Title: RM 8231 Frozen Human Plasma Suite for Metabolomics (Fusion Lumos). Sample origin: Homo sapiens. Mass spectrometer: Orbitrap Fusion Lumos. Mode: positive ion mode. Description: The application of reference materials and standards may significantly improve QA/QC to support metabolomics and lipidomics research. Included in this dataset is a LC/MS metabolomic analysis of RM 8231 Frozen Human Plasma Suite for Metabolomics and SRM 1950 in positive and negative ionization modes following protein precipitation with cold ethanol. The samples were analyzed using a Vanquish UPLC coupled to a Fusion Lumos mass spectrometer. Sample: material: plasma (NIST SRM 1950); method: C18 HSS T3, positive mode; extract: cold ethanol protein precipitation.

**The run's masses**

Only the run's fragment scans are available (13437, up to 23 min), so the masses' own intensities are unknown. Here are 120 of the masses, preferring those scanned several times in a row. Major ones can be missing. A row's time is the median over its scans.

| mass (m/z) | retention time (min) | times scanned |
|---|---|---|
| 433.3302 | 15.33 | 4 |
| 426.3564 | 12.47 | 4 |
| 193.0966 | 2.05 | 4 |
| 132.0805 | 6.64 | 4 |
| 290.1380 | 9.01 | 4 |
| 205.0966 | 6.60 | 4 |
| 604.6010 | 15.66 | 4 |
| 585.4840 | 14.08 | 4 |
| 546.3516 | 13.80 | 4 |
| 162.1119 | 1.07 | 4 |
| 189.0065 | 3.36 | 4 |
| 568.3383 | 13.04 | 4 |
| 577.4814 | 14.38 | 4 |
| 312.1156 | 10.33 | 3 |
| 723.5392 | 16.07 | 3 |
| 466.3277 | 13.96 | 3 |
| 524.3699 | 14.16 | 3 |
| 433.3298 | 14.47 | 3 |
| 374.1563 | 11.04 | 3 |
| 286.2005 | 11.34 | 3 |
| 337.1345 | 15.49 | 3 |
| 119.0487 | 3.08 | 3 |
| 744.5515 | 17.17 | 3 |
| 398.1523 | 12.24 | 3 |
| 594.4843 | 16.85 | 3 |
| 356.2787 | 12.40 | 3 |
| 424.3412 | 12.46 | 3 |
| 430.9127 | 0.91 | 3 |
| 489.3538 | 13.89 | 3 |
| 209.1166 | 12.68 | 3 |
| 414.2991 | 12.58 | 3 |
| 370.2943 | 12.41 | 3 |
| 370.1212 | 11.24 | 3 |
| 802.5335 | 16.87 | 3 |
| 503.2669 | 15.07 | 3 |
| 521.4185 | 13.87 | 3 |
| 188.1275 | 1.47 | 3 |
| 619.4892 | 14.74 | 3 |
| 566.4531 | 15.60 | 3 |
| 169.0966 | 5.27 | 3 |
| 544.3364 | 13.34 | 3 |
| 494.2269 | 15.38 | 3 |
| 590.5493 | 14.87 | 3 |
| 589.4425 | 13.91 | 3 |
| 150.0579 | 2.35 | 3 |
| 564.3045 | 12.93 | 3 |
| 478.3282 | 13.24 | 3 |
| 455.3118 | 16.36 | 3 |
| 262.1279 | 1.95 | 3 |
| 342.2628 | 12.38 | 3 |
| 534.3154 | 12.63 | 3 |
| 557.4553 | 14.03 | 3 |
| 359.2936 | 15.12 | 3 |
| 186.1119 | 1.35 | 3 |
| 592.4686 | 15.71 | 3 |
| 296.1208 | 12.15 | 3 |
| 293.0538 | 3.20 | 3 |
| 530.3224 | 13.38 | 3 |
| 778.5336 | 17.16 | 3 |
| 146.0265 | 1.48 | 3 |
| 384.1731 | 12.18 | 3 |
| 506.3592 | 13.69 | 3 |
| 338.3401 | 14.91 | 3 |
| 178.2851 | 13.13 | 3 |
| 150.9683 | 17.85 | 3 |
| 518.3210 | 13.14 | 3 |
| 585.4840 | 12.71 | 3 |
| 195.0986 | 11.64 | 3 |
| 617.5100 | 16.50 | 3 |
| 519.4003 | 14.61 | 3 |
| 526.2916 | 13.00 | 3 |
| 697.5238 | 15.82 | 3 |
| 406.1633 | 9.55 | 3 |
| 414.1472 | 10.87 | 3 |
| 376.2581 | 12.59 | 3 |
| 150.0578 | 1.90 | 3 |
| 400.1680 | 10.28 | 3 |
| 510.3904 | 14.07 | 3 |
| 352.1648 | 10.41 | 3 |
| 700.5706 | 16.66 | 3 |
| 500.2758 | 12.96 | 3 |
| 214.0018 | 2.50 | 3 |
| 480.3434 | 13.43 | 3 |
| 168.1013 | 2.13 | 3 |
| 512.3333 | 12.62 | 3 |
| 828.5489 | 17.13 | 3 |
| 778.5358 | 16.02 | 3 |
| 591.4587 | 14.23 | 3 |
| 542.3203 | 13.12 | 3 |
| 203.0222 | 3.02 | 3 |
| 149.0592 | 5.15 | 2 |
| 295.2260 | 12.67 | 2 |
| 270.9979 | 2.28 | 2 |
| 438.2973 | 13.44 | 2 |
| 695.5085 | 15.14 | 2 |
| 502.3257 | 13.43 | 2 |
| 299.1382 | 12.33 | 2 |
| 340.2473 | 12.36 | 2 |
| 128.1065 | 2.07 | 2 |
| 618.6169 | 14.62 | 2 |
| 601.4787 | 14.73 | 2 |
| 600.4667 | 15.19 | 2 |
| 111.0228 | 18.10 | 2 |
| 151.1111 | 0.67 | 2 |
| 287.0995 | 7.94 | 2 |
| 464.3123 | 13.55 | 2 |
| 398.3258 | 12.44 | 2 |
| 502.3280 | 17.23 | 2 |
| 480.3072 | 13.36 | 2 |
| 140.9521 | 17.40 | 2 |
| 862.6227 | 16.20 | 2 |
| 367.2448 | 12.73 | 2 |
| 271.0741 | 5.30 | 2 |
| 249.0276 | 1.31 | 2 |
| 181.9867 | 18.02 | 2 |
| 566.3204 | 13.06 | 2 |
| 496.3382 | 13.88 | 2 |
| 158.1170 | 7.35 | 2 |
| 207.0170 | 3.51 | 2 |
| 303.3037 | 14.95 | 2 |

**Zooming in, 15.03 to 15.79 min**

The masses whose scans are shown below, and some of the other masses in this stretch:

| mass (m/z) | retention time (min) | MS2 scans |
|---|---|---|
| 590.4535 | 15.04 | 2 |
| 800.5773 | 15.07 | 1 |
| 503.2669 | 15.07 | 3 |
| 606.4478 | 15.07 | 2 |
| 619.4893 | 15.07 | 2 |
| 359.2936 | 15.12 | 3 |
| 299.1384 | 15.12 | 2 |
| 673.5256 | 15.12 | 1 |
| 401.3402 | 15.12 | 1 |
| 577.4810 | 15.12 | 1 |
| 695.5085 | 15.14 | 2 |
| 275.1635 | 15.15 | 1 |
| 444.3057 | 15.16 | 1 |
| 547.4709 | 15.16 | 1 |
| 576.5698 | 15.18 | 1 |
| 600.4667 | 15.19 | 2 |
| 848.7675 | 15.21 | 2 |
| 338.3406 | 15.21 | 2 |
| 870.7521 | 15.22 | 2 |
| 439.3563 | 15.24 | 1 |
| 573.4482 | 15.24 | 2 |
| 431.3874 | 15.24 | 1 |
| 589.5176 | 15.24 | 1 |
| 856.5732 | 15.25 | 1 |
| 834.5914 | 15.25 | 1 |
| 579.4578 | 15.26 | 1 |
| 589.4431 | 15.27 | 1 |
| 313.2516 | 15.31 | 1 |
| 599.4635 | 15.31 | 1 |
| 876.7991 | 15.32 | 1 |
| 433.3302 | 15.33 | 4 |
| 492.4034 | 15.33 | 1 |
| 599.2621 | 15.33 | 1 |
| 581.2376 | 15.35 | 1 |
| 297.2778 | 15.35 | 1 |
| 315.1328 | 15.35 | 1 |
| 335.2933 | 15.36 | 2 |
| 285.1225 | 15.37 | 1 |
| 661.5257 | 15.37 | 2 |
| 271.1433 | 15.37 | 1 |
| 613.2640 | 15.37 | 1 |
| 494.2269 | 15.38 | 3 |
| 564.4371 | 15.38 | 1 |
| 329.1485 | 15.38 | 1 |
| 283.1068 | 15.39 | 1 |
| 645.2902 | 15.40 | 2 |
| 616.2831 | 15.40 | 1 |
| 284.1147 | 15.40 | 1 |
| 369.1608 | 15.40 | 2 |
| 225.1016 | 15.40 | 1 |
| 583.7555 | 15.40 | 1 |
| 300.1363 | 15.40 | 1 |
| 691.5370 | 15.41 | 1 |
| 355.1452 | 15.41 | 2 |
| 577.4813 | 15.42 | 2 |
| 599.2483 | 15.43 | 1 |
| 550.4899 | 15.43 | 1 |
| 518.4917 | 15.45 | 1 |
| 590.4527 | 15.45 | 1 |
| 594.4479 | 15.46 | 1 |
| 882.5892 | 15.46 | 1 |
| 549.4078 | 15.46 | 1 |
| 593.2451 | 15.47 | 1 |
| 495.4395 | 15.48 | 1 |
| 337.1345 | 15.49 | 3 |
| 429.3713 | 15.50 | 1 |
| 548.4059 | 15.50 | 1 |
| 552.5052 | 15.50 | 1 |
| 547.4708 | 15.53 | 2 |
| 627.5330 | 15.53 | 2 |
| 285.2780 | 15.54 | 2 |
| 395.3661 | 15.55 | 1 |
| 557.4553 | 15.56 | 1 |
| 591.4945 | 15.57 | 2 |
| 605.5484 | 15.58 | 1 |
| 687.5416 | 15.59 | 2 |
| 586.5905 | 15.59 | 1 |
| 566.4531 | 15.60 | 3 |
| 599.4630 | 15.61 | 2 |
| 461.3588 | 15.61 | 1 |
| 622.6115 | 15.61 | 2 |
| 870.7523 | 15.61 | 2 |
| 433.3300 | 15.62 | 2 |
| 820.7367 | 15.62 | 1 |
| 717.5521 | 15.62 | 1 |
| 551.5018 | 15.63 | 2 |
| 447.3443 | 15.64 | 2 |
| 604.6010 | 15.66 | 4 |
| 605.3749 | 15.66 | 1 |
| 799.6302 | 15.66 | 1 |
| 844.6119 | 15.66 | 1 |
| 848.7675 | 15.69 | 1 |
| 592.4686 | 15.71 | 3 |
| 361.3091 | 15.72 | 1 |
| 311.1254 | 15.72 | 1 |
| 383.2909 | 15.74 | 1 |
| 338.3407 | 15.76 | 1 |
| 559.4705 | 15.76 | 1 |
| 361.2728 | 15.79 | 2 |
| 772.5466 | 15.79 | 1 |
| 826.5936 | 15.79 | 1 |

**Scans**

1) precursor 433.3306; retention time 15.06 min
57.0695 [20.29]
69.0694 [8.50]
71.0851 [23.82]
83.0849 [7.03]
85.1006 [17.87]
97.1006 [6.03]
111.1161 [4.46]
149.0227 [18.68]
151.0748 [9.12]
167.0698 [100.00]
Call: Tentative composition C27H45O4+. Confidence 0.80.
Assigned peaks:
- m/z 57.0695 C4H9+
- m/z 69.0694 C5H9+
- m/z 71.0851 C5H11+
- m/z 83.0849 C6H11+
- m/z 85.1006 C6H13+
- m/z 97.1006 C7H13+
- m/z 111.1161 C8H15+
- m/z 149.0227 C8H5O3+
- m/z 151.0748 C9H11O2+
- m/z 167.0698 C9H11O3+

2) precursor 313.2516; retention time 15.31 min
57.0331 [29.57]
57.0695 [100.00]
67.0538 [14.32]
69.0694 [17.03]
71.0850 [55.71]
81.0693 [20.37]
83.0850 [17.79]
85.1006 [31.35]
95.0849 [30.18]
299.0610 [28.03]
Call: Composition C22H33O+; not identified further. Confidence 0.99.
Assigned peaks:
- m/z 57.0331 C3H5O+
- m/z 57.0695 C4H9+
- m/z 67.0538 C5H7+
- m/z 69.0694 C5H9+
- m/z 71.0850 C5H11+
- m/z 81.0693 C6H9+
- m/z 83.0850 C6H11+
- m/z 85.1006 C6H13+
- m/z 95.0849 C7H11+

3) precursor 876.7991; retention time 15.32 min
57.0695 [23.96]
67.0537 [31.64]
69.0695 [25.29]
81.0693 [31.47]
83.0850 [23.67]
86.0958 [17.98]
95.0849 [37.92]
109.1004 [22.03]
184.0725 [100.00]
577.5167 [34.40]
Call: Precursor ion composition C55H106NO6+; no structure assigned.
Assigned peaks:
- m/z 57.0695 C4H9+
- m/z 67.0537 C5H7+
- m/z 69.0695 C5H9+
- m/z 81.0693 C6H9+
- m/z 83.0850 C6H11+
- m/z 86.0958 C5H12N+
- m/z 95.0849 C7H11+
- m/z 109.1004 C8H13+
- m/z 577.5167 C37H69O4+

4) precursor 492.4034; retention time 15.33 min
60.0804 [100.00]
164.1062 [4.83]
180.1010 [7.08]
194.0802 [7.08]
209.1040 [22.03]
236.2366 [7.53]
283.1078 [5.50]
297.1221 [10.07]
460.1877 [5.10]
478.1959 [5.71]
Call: Tentative composition C30H54NO4+. Confidence 0.83.
Assigned peaks:
- m/z 60.0804 C3H10N+
- m/z 164.1062 C10H14NO+
- m/z 180.1010 C10H14NO2+
- m/z 194.0802 C10H12NO3+
- m/z 209.1040 C11H15NO3+•
- m/z 236.2366 C16H30N+

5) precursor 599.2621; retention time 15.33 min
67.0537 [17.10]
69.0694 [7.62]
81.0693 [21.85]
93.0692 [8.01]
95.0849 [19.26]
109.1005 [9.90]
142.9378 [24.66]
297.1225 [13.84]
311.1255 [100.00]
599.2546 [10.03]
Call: Low-mass fragments fit 109.1005 C8H13+, 95.0849 C7H11+, 93.0692 C7H9+, 81.0693 C6H9+, 69.0694 C5H9+, 67.0537 C5H7+. Formula candidates: C28H43N2O10S+ 0.23. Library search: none.

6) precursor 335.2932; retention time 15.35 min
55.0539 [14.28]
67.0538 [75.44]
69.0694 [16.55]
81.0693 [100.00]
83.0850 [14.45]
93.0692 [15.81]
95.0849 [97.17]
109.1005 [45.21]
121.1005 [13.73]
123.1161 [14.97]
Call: Composition C22H39O2+; not identified further. Confidence 1.00. Likely class: Fatty Acyls.
Assigned peaks:
- m/z 55.0539 C4H7+
- m/z 67.0538 C5H7+
- m/z 69.0694 C5H9+
- m/z 81.0693 C6H9+
- m/z 83.0850 C6H11+
- m/z 93.0692 C7H9+
- m/z 95.0849 C7H11+
- m/z 109.1005 C8H13+
- m/z 121.1005 C9H13+
- m/z 123.1161 C9H15+

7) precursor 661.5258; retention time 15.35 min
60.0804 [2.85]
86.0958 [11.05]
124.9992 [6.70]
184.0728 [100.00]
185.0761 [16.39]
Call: Level 3: SM 31:1;O2 | C36H73N2O6P | [M+H]+.
Assigned peaks:
- m/z 86.0958 C5H12N+
- m/z 124.9992 C2H6O4P+
- m/z 184.0728 C5H15NO4P+

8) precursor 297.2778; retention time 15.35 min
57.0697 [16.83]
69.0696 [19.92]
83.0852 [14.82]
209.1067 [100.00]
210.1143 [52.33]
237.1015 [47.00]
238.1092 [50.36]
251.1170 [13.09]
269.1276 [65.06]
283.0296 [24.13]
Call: Composition C19H37O2+; not identified further.

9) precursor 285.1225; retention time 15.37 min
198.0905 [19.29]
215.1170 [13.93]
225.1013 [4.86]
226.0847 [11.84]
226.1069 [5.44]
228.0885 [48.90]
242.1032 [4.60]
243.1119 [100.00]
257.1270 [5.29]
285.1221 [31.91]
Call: Tentative composition C16H17N2O3+. Confidence 0.76.
Assigned peaks:
- m/z 198.0905 C13H12NO+ (C3H5NO2 lost)
- m/z 215.1170 C13H15N2O+ (C3H2O2 lost)
- m/z 225.1013 C14H13N2O+ (C2H4O2 lost)
- m/z 226.0847 C14H12NO2+ (C2H5NO lost)
- m/z 228.0885 C13H12N2O2+•
- m/z 243.1119 C14H15N2O2+ (C2H2O lost)
- m/z 257.1270 C15H17N2O2+ (CO lost)
- m/z 285.1221 C16H17N2O3+ (precursor)

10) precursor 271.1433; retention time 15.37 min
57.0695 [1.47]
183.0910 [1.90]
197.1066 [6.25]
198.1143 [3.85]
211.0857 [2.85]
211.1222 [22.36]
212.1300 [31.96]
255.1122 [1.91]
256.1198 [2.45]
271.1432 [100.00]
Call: Composition C16H19N2O2+; not identified further. Confidence 0.99.
Assigned peaks:
- m/z 57.0695 C4H9+
- m/z 183.0910 C12H11N2+ (C4H8O2 lost)
- m/z 197.1066 C13H13N2+ (C3H6O2 lost)
- m/z 198.1143 C13H14N2+•
- m/z 211.0857 C13H11N2O+ (C3H8O lost)
- m/z 211.1222 C14H15N2+ (C2H4O2 lost)
- m/z 212.1300 C14H16N2+•
- m/z 255.1122 C15H15N2O2+ (CH4 lost)
- m/z 271.1432 C16H19N2O2+ (precursor)

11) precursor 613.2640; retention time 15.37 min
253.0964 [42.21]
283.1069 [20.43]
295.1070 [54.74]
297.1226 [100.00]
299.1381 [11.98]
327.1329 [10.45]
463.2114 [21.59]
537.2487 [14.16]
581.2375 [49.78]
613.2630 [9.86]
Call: Ion C34H37N4O7+, likely [M+H]+ of C34H36N4O7; structure open. Confidence 0.91. Likely class: Tetrapyrroles and derivatives.
Assigned peaks:
- m/z 253.0964 C15H13N2O2+
- m/z 283.1069 C16H15N2O3+
- m/z 297.1226 C17H17N2O3+
- m/z 299.1381 C17H19N2O3+
- m/z 327.1329 C18H19N2O4+
- m/z 581.2375 C33H33N4O6+ (CH4O lost)
- m/z 613.2630 C34H37N4O7+ (precursor)

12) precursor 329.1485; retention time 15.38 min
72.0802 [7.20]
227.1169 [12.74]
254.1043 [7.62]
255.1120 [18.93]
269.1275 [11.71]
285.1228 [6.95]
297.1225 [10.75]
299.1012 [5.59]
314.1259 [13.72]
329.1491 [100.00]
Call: Ion C18H21N2O4+, likely [M+H]+ of C18H20N2O4; structure open. Confidence 0.97.
Assigned peaks:
- m/z 72.0802 C4H10N+
- m/z 227.1169 C14H15N2O+
- m/z 254.1043 C15H14N2O2+•
- m/z 255.1120 C15H15N2O2+ (C3H6O2 lost)
- m/z 269.1275 C16H17N2O2+ (C2H4O2 lost)
- m/z 297.1225 C17H17N2O3+ (CH4O lost)
- m/z 299.1012 C16H15N2O4+ (C2H6 lost)
- m/z 329.1491 C18H21N2O4+ (precursor)

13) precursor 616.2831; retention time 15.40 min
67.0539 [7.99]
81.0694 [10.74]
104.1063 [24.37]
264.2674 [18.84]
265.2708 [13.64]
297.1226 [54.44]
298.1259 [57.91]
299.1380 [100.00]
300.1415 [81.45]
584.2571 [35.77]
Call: Low-mass fragments fit 104.1063 C5H14NO+, 81.0694 C6H9+, 67.0539 C5H7+. Formula: undetermined. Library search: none.

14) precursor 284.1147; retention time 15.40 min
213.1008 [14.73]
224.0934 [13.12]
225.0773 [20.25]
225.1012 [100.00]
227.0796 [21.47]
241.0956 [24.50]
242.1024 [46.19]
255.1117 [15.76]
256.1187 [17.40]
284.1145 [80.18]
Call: Precursor loses CO to 256.1187, C2H2O to 242.1024, C2H4O2 to 224.0934. Formula: undetermined. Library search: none.

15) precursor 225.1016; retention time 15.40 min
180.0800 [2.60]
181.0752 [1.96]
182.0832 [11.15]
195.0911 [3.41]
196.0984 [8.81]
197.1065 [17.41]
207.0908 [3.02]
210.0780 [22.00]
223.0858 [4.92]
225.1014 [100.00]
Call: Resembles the [M+H]+ spectrum of Pyocyanin (Cn1c2cccc(=O)c-2nc2ccccc21, m/z 211.0866); the precursor differs by +CH2. (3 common, 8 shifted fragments) Likely C14H12N2O, observed as [M+H]+. The link is tentative.
Assigned peaks:
- m/z 181.0752 C12H9N2+ (C2H4O lost)
- m/z 182.0832 C12H10N2+•
- m/z 195.0911 C13H11N2+ (CH2O lost)
- m/z 196.0984 C13H12N2+•
- m/z 197.1065 C13H13N2+ (CO lost)
- m/z 207.0908 C14H11N2+ (H2O lost)
- m/z 210.0780 C13H10N2O+•
- m/z 225.1014 C14H13N2O+ (precursor)

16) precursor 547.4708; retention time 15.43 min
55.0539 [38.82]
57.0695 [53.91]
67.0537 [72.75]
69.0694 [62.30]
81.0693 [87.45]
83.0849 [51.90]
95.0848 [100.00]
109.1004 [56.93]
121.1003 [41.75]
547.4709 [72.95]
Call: Ion C35H63O4+, likely [M+H-H2O]+ of C35H64O5; structure open. Confidence 0.93. Likely class: Glycerolipids.
Assigned peaks:
- m/z 55.0539 C4H7+
- m/z 57.0695 C4H9+
- m/z 67.0537 C5H7+
- m/z 69.0694 C5H9+
- m/z 81.0693 C6H9+
- m/z 83.0849 C6H11+
- m/z 95.0848 C7H11+
- m/z 109.1004 C8H13+
- m/z 121.1003 C9H13+
- m/z 547.4709 C35H63O4+ (precursor)

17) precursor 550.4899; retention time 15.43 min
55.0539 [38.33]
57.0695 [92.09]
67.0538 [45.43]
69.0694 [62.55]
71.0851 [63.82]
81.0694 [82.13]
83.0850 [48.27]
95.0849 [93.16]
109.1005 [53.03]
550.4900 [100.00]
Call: Tentative composition C35H65O4+.

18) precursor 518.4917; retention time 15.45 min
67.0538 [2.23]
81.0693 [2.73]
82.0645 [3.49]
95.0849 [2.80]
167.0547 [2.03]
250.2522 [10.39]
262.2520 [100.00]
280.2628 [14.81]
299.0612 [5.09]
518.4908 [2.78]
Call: Composition C34H64NO2+; not identified further. Confidence 1.00.
Assigned peaks:
- m/z 250.2522 C17H32N+
- m/z 262.2520 C18H32N+
- m/z 280.2628 C18H34NO+
- m/z 518.4908 C34H64NO2+ (precursor)

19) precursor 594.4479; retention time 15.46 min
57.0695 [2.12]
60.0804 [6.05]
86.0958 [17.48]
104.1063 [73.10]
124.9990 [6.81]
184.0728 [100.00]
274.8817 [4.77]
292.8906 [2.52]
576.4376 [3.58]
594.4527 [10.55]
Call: lysophosphatidylcholine; LPC 23:0; C31H64NO7P; [M+H]+.
Assigned peaks:
- m/z 60.0804 C3H10N+
- m/z 86.0958 C5H12N+
- m/z 104.1063 C5H14NO+
- m/z 124.9990 C2H6O4P+
- m/z 184.0728 C5H15NO4P+
- m/z 594.4527 C31H65NO7P+ (precursor)

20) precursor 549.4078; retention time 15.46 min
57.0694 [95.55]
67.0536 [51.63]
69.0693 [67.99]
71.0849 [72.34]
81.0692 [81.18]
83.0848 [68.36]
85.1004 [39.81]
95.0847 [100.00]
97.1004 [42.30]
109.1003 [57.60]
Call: Formula candidates: C40H53O+ 0.86. Assuming C40H53O+: fragment formulas: 109.1003 C8H13+, 97.1004 C7H13+, 95.0847 C7H11+, 85.1004 C6H13+, 83.0848 C6H11+, 81.0692 C6H9+, 71.0849 C5H11+, 69.0693 C5H9+, 67.0536 C5H7+, 57.0694 C4H9+. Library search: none.

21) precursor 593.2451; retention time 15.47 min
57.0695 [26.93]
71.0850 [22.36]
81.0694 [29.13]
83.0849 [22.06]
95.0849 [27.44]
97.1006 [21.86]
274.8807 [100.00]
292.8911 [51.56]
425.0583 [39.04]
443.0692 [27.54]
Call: Low-mass fragments fit 97.1006 C7H13+, 95.0849 C7H11+, 83.0849 C6H11+, 81.0694 C6H9+, 71.0850 C5H11+, 57.0695 C4H9+. Formula: undetermined. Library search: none.

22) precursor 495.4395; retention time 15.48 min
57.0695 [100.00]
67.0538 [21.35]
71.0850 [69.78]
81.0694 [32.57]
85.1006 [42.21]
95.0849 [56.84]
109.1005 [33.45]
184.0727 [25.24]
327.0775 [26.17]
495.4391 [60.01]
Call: Tentative composition C31H59O4+.
Assigned peaks:
- m/z 57.0695 C4H9+
- m/z 67.0538 C5H7+
- m/z 71.0850 C5H11+
- m/z 81.0694 C6H9+
- m/z 85.1006 C6H13+
- m/z 95.0849 C7H11+
- m/z 109.1005 C8H13+
- m/z 495.4391 C31H59O4+ (precursor)

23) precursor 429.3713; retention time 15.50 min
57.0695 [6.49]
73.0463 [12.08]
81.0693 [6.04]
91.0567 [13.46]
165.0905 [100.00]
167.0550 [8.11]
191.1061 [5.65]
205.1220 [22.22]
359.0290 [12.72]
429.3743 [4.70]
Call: Tentative composition C29H49O2+. Confidence 0.58.
Possible structures (probability):
- Cc1c(C)c2c(c(C)c1O)C=CC(C)(CCCC(C)CCCC(C)CCCC(C)C)O2 as [M+H]+, p=0.14
- Cc1c(C)c2c(c(C)c1O)CCC(C)(CCCC(C)CCCC(C)CCCC(C)(C)O)O2 as [M+H-H2O]+, p=0.09
- other, p=0.77
Assigned peaks:
- m/z 57.0695 C4H9+
- m/z 81.0693 C6H9+
- m/z 165.0905 C10H13O2+
- m/z 191.1061 C12H15O2+
- m/z 205.1220 C13H17O2+
- m/z 429.3743 C29H49O2+ (precursor)

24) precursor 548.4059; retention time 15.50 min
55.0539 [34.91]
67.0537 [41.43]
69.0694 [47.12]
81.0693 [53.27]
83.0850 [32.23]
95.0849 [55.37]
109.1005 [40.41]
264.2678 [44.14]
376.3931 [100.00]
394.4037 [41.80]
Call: Composition C29H59NO6P+; not identified further. Confidence 0.97. Likely class: Glycerophospholipids. This scan alone may not settle the call.
Assigned peaks:
- m/z 55.0539 C4H7+
- m/z 67.0537 C5H7+
- m/z 69.0694 C5H9+
- m/z 81.0693 C6H9+
- m/z 83.0850 C6H11+
- m/z 95.0849 C7H11+
- m/z 109.1005 C8H13+
- m/z 264.2678 C18H34N+

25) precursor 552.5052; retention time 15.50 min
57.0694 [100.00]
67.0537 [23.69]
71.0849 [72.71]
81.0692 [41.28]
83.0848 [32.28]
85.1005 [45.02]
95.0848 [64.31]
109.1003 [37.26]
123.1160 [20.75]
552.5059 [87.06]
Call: Low-mass fragments fit 123.1160 C9H15+, 109.1003 C8H13+, 95.0848 C7H11+, 85.1005 C6H13+, 83.0848 C6H11+, 81.0692 C6H9+, 71.0849 C5H11+, 67.0537 C5H7+, 57.0694 C4H9+. Formula: undetermined. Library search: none.

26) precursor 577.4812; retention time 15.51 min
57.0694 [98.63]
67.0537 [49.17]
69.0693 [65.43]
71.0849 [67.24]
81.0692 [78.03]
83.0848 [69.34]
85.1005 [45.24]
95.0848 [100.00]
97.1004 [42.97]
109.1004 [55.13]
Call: Tentative composition C36H65O5+.
Assigned peaks:
- m/z 57.0694 C4H9+
- m/z 67.0537 C5H7+
- m/z 69.0693 C5H9+
- m/z 71.0849 C5H11+
- m/z 81.0692 C6H9+
- m/z 83.0848 C6H11+
- m/z 85.1005 C6H13+
- m/z 95.0848 C7H11+
- m/z 97.1004 C7H13+
- m/z 109.1004 C8H13+

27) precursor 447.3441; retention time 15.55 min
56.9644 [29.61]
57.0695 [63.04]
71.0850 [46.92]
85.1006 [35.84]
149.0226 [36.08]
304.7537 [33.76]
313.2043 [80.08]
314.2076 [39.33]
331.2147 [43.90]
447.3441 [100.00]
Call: Low-mass fragments fit 85.1006 C6H13+, 71.0850 C5H11+, 57.0695 C4H9+. Formula: undetermined. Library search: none.

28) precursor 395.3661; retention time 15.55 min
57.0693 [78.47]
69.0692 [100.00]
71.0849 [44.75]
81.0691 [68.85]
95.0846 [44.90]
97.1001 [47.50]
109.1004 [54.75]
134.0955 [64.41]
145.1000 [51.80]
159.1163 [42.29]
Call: Ion C29H47+, likely [M+H-2H2O]+ of C29H50O2; structure open. Confidence 0.72. Likely class: Steroids and steroid derivatives.
Assigned peaks:
- m/z 57.0693 C4H9+
- m/z 69.0692 C5H9+
- m/z 71.0849 C5H11+
- m/z 81.0691 C6H9+
- m/z 95.0846 C7H11+
- m/z 97.1001 C7H13+
- m/z 109.1004 C8H13+
- m/z 145.1000 C11H13+
- m/z 159.1163 C12H15+

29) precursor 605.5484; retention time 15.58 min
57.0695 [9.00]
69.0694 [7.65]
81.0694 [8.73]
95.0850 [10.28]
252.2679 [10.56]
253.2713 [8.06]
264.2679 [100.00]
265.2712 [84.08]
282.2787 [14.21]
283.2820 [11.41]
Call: Low-mass fragments fit 95.0850 C7H11+, 81.0694 C6H9+, 69.0694 C5H9+, 57.0695 C4H9+. Formula: undetermined. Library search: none.

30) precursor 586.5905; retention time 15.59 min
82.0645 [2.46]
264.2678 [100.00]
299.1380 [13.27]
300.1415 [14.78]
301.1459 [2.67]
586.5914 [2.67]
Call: Ion C40H76NO+, likely [M+H-2H2O]+ of C40H79NO3; structure open. Confidence 0.89. Likely class: Sphingolipids.
Assigned peaks:
- m/z 264.2678 C18H34N+
- m/z 586.5914 C40H76NO+ (precursor)

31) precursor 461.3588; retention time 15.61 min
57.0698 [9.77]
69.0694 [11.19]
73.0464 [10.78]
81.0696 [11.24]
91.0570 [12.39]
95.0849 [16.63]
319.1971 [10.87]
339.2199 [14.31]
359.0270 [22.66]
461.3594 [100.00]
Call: Composition C27H50NaO4+; not identified further. This ion alone may not settle the call.

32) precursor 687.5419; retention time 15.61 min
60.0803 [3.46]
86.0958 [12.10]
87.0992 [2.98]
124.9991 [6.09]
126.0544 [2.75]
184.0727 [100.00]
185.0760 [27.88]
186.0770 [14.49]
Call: Level 3: SM 33:2;O2 | C38H75N2O6P | [M+H]+. Only the total of carbons and double bonds is known.
Assigned peaks:
- m/z 86.0958 C5H12N+
- m/z 124.9991 C2H6O4P+
- m/z 184.0727 C5H15NO4P+

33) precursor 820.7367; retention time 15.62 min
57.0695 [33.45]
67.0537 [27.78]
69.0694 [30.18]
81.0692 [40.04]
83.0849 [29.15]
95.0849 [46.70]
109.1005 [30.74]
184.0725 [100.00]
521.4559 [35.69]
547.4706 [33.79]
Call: Formula only (level 4): ion C51H98NO6+; adduct uncertain.
Assigned peaks:
- m/z 57.0695 C4H9+
- m/z 67.0537 C5H7+
- m/z 69.0694 C5H9+
- m/z 81.0692 C6H9+
- m/z 83.0849 C6H11+
- m/z 95.0849 C7H11+
- m/z 109.1005 C8H13+

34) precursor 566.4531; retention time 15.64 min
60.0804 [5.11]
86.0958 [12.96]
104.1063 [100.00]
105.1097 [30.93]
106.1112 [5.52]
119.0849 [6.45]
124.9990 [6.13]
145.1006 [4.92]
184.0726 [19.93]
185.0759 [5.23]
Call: Composition C30H65NO6P+; not identified further. Confidence 0.98. Likely class: Glycerophospholipids. This scan alone may not settle the call.
Assigned peaks:
- m/z 60.0804 C3H10N+
- m/z 86.0958 C5H12N+
- m/z 104.1063 C5H14NO+
- m/z 119.0849 C9H11+
- m/z 124.9990 C2H6O4P+
- m/z 145.1006 C11H13+
- m/z 184.0726 C5H15NO4P+

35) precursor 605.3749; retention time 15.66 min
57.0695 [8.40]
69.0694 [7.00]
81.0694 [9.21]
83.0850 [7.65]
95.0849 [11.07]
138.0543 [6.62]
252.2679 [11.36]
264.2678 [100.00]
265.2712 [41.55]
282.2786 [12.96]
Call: Low-mass fragments fit 138.0543 C7H8NO2+, 95.0849 C7H11+, 83.0850 C6H11+, 81.0694 C6H9+, 69.0694 C5H9+, 57.0695 C4H9+. Formula: undetermined. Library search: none.

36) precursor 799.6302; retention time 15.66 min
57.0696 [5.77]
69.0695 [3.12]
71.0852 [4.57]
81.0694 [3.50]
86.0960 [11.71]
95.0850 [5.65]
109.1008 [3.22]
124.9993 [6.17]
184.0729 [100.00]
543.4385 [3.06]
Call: Tentative composition C45H88N2O7P+. This ion alone may not settle the call. Confidence 0.80.
Assigned peaks:
- m/z 57.0696 C4H9+
- m/z 71.0852 C5H11+
- m/z 86.0960 C5H12N+
- m/z 95.0850 C7H11+
- m/z 124.9993 C2H6O4P+
- m/z 184.0729 C5H15NO4P+

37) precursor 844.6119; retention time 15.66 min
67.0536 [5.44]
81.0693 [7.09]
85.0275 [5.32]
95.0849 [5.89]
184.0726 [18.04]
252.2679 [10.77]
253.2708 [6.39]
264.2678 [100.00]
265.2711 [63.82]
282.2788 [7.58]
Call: Tentatively the lipid Hex2Cer 34:1;O2 (C46H87NO13, [M+H-H2O]+). Confidence 0.54.
Assigned peaks:
- m/z 67.0536 C5H7+
- m/z 81.0693 C6H9+
- m/z 85.0275 C4H5O2+
- m/z 95.0849 C7H11+
- m/z 252.2679 C17H34N+
- m/z 264.2678 C18H34N+

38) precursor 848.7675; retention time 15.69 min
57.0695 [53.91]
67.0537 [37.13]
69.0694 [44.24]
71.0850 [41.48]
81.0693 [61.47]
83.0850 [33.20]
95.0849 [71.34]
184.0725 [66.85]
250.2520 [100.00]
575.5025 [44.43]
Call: Precursor ion composition C53H102NO6+; no structure assigned.
Assigned peaks:
- m/z 57.0695 C4H9+
- m/z 67.0537 C5H7+
- m/z 69.0694 C5H9+
- m/z 71.0850 C5H11+
- m/z 81.0693 C6H9+
- m/z 83.0850 C6H11+
- m/z 95.0849 C7H11+
- m/z 250.2520 C17H32N+

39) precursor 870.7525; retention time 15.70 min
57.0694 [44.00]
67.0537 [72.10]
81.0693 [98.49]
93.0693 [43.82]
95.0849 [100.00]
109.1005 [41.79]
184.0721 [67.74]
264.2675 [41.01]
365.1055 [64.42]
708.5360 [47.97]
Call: Precursor ion composition C55H100NO6+; no structure assigned.
Assigned peaks:
- m/z 57.0694 C4H9+
- m/z 67.0537 C5H7+
- m/z 81.0693 C6H9+
- m/z 93.0693 C7H9+
- m/z 95.0849 C7H11+
- m/z 109.1005 C8H13+
- m/z 264.2675 C18H34N+

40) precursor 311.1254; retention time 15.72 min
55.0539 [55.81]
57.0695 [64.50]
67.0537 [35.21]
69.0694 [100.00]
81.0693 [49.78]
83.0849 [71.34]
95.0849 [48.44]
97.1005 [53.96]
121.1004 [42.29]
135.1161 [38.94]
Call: Ion C17H20NaO4+; neutral C17H20O4, RDBE 8; structure open.
Assigned peaks:
- m/z 55.0539 C4H7+
- m/z 57.0695 C4H9+
- m/z 67.0537 C5H7+
- m/z 69.0694 C5H9+
- m/z 81.0693 C6H9+
- m/z 83.0849 C6H11+
- m/z 95.0849 C7H11+
- m/z 97.1005 C7H13+
- m/z 121.1004 C9H13+
- m/z 135.1161 C10H15+

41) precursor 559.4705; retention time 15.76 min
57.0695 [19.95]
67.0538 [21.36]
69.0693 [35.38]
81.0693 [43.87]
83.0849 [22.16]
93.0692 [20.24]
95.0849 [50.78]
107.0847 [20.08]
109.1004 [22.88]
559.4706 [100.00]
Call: Tentative composition C36H63O4+. Confidence 0.82.
Assigned peaks:
- m/z 57.0695 C4H9+
- m/z 67.0538 C5H7+
- m/z 69.0693 C5H9+
- m/z 81.0693 C6H9+
- m/z 83.0849 C6H11+
- m/z 93.0692 C7H9+
- m/z 95.0849 C7H11+
- m/z 107.0847 C8H11+
- m/z 109.1004 C8H13+
- m/z 559.4706 C36H63O4+ (precursor)

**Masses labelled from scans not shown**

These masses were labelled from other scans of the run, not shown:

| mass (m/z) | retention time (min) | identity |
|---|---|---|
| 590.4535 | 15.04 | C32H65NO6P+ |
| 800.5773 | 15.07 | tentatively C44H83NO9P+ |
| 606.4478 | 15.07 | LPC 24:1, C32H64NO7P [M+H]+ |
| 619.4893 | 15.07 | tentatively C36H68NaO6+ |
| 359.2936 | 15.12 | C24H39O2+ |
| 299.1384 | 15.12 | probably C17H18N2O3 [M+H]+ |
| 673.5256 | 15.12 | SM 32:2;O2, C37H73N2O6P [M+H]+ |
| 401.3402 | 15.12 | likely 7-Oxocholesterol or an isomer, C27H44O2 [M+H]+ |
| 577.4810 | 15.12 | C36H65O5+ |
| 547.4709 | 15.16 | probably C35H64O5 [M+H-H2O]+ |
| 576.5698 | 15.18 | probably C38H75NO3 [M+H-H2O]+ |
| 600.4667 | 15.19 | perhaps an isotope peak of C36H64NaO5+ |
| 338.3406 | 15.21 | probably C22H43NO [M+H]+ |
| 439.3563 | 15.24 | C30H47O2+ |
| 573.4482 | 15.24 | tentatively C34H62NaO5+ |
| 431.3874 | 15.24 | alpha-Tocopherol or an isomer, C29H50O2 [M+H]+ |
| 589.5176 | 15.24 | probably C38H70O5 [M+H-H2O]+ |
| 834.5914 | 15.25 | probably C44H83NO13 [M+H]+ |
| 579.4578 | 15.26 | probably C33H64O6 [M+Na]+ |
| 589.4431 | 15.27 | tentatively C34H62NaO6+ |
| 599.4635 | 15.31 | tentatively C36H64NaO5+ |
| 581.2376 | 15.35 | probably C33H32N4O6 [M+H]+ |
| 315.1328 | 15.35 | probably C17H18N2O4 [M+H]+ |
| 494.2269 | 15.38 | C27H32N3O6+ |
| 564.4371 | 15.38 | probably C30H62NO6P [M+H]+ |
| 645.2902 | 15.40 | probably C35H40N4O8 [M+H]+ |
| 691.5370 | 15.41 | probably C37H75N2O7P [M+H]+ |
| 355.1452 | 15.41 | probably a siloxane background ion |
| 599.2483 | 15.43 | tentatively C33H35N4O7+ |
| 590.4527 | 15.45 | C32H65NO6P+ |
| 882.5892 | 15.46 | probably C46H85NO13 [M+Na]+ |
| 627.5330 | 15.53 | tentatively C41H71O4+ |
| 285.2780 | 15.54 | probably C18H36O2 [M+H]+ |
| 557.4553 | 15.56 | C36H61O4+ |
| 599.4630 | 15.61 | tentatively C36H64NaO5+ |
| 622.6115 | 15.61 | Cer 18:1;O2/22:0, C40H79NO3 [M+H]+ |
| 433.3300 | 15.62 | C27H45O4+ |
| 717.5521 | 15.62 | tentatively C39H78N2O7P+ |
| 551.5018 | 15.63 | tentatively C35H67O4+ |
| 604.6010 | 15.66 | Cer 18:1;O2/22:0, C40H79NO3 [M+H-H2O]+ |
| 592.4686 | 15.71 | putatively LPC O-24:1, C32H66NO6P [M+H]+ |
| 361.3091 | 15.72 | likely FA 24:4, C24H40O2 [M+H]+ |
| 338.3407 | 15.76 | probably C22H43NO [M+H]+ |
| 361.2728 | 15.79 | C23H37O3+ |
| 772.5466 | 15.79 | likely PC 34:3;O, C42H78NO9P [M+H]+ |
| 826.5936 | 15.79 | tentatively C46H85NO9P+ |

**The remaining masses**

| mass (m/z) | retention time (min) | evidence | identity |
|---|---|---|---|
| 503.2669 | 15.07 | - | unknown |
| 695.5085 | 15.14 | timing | probably [M+Na]+ of the molecule that gives 673.5256 (SM 32:2;O2) |
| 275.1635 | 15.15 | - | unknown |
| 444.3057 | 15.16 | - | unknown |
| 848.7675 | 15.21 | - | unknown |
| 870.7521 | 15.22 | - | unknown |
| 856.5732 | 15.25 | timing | probably [M+Na]+ of the molecule that gives 834.5914 (C44H83NO13) |
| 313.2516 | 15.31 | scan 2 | C22H33O+ |
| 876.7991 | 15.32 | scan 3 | C55H106NO6+ |
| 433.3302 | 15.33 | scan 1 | tentatively C27H45O4+ |
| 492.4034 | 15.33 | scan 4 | tentatively C30H54NO4+ |
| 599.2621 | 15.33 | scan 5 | unknown |
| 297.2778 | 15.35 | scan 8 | probably C19H37O2+ |
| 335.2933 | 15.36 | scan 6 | C22H39O2+ |
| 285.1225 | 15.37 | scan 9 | tentatively C16H17N2O3+ |
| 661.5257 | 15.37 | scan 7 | SM 31:1;O2, C36H73N2O6P [M+H]+ |
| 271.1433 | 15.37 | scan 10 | C16H19N2O2+ |
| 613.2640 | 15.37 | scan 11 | probably C34H36N4O7 [M+H]+ |
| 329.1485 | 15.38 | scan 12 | probably C18H20N2O4 [M+H]+ |
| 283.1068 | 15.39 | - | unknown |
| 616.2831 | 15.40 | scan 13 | unknown |
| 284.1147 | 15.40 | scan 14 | unknown |
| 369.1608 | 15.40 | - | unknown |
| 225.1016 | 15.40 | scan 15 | probably C14H12N2O [M+H]+ |
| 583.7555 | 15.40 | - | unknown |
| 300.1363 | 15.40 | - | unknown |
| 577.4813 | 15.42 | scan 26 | tentatively C36H65O5+ |
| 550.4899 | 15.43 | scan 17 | perhaps an isotope peak of C35H65O4+ |
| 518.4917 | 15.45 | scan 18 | C34H64NO2+ |
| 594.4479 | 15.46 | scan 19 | LPC 23:0, C31H64NO7P [M+H]+ |
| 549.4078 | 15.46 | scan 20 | unknown |
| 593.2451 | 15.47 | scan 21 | unknown |
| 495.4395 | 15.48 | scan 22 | tentatively C31H59O4+ |
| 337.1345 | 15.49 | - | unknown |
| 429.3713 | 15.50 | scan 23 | tentatively C29H49O2+ |
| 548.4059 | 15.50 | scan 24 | probably C29H59NO6P+ |
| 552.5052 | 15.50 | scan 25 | unknown |
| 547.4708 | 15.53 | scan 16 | probably C35H64O5 [M+H-H2O]+ |
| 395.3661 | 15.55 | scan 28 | probably C29H50O2 [M+H-2H2O]+ |
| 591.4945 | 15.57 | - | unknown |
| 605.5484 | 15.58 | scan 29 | unknown |
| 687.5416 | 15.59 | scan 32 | SM 33:2;O2, C38H75N2O6P [M+H]+ |
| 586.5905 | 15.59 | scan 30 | probably C40H79NO3 [M+H-2H2O]+ |
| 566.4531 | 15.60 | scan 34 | probably C30H65NO6P+ |
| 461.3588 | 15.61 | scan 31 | probably C27H50NaO4+ |
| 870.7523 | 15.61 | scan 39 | C55H100NO6+ |
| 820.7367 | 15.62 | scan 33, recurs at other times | C51H98NO6+ (perhaps background, or a peak's tail) |
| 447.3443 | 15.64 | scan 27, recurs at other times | unknown (perhaps background, or a peak's tail) |
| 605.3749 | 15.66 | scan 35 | unknown |
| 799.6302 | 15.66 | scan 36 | tentatively C45H88N2O7P+ |
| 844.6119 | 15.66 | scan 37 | tentatively Hex2Cer 34:1;O2, C46H87NO13 [M+H-H2O]+ |
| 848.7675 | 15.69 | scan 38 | C53H102NO6+ |
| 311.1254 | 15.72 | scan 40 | C17H20NaO4+ |
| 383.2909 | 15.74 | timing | probably [M+Na]+ of the molecule that gives 361.3091 (likely FA 24:4) |
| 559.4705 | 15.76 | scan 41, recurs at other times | tentatively C36H63O4+ (perhaps background, or a peak's tail) |

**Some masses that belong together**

- At 15.12 min, 2 masses probably come from one molecule, SM 32:2;O2 (C37H73N2O6P): 673.5256 [M+H]+ and 695.5085 [M+Na]+.
- At 15.25 min, 2 masses probably come from one molecule, C44H83NO13: 834.5914 [M+H]+ and 856.5732 [M+Na]+.
- At 15.72 min, 2 masses probably come from one molecule, likely FA 24:4 (C24H40O2): 361.3091 [M+H]+ and 383.2909 [M+Na]+.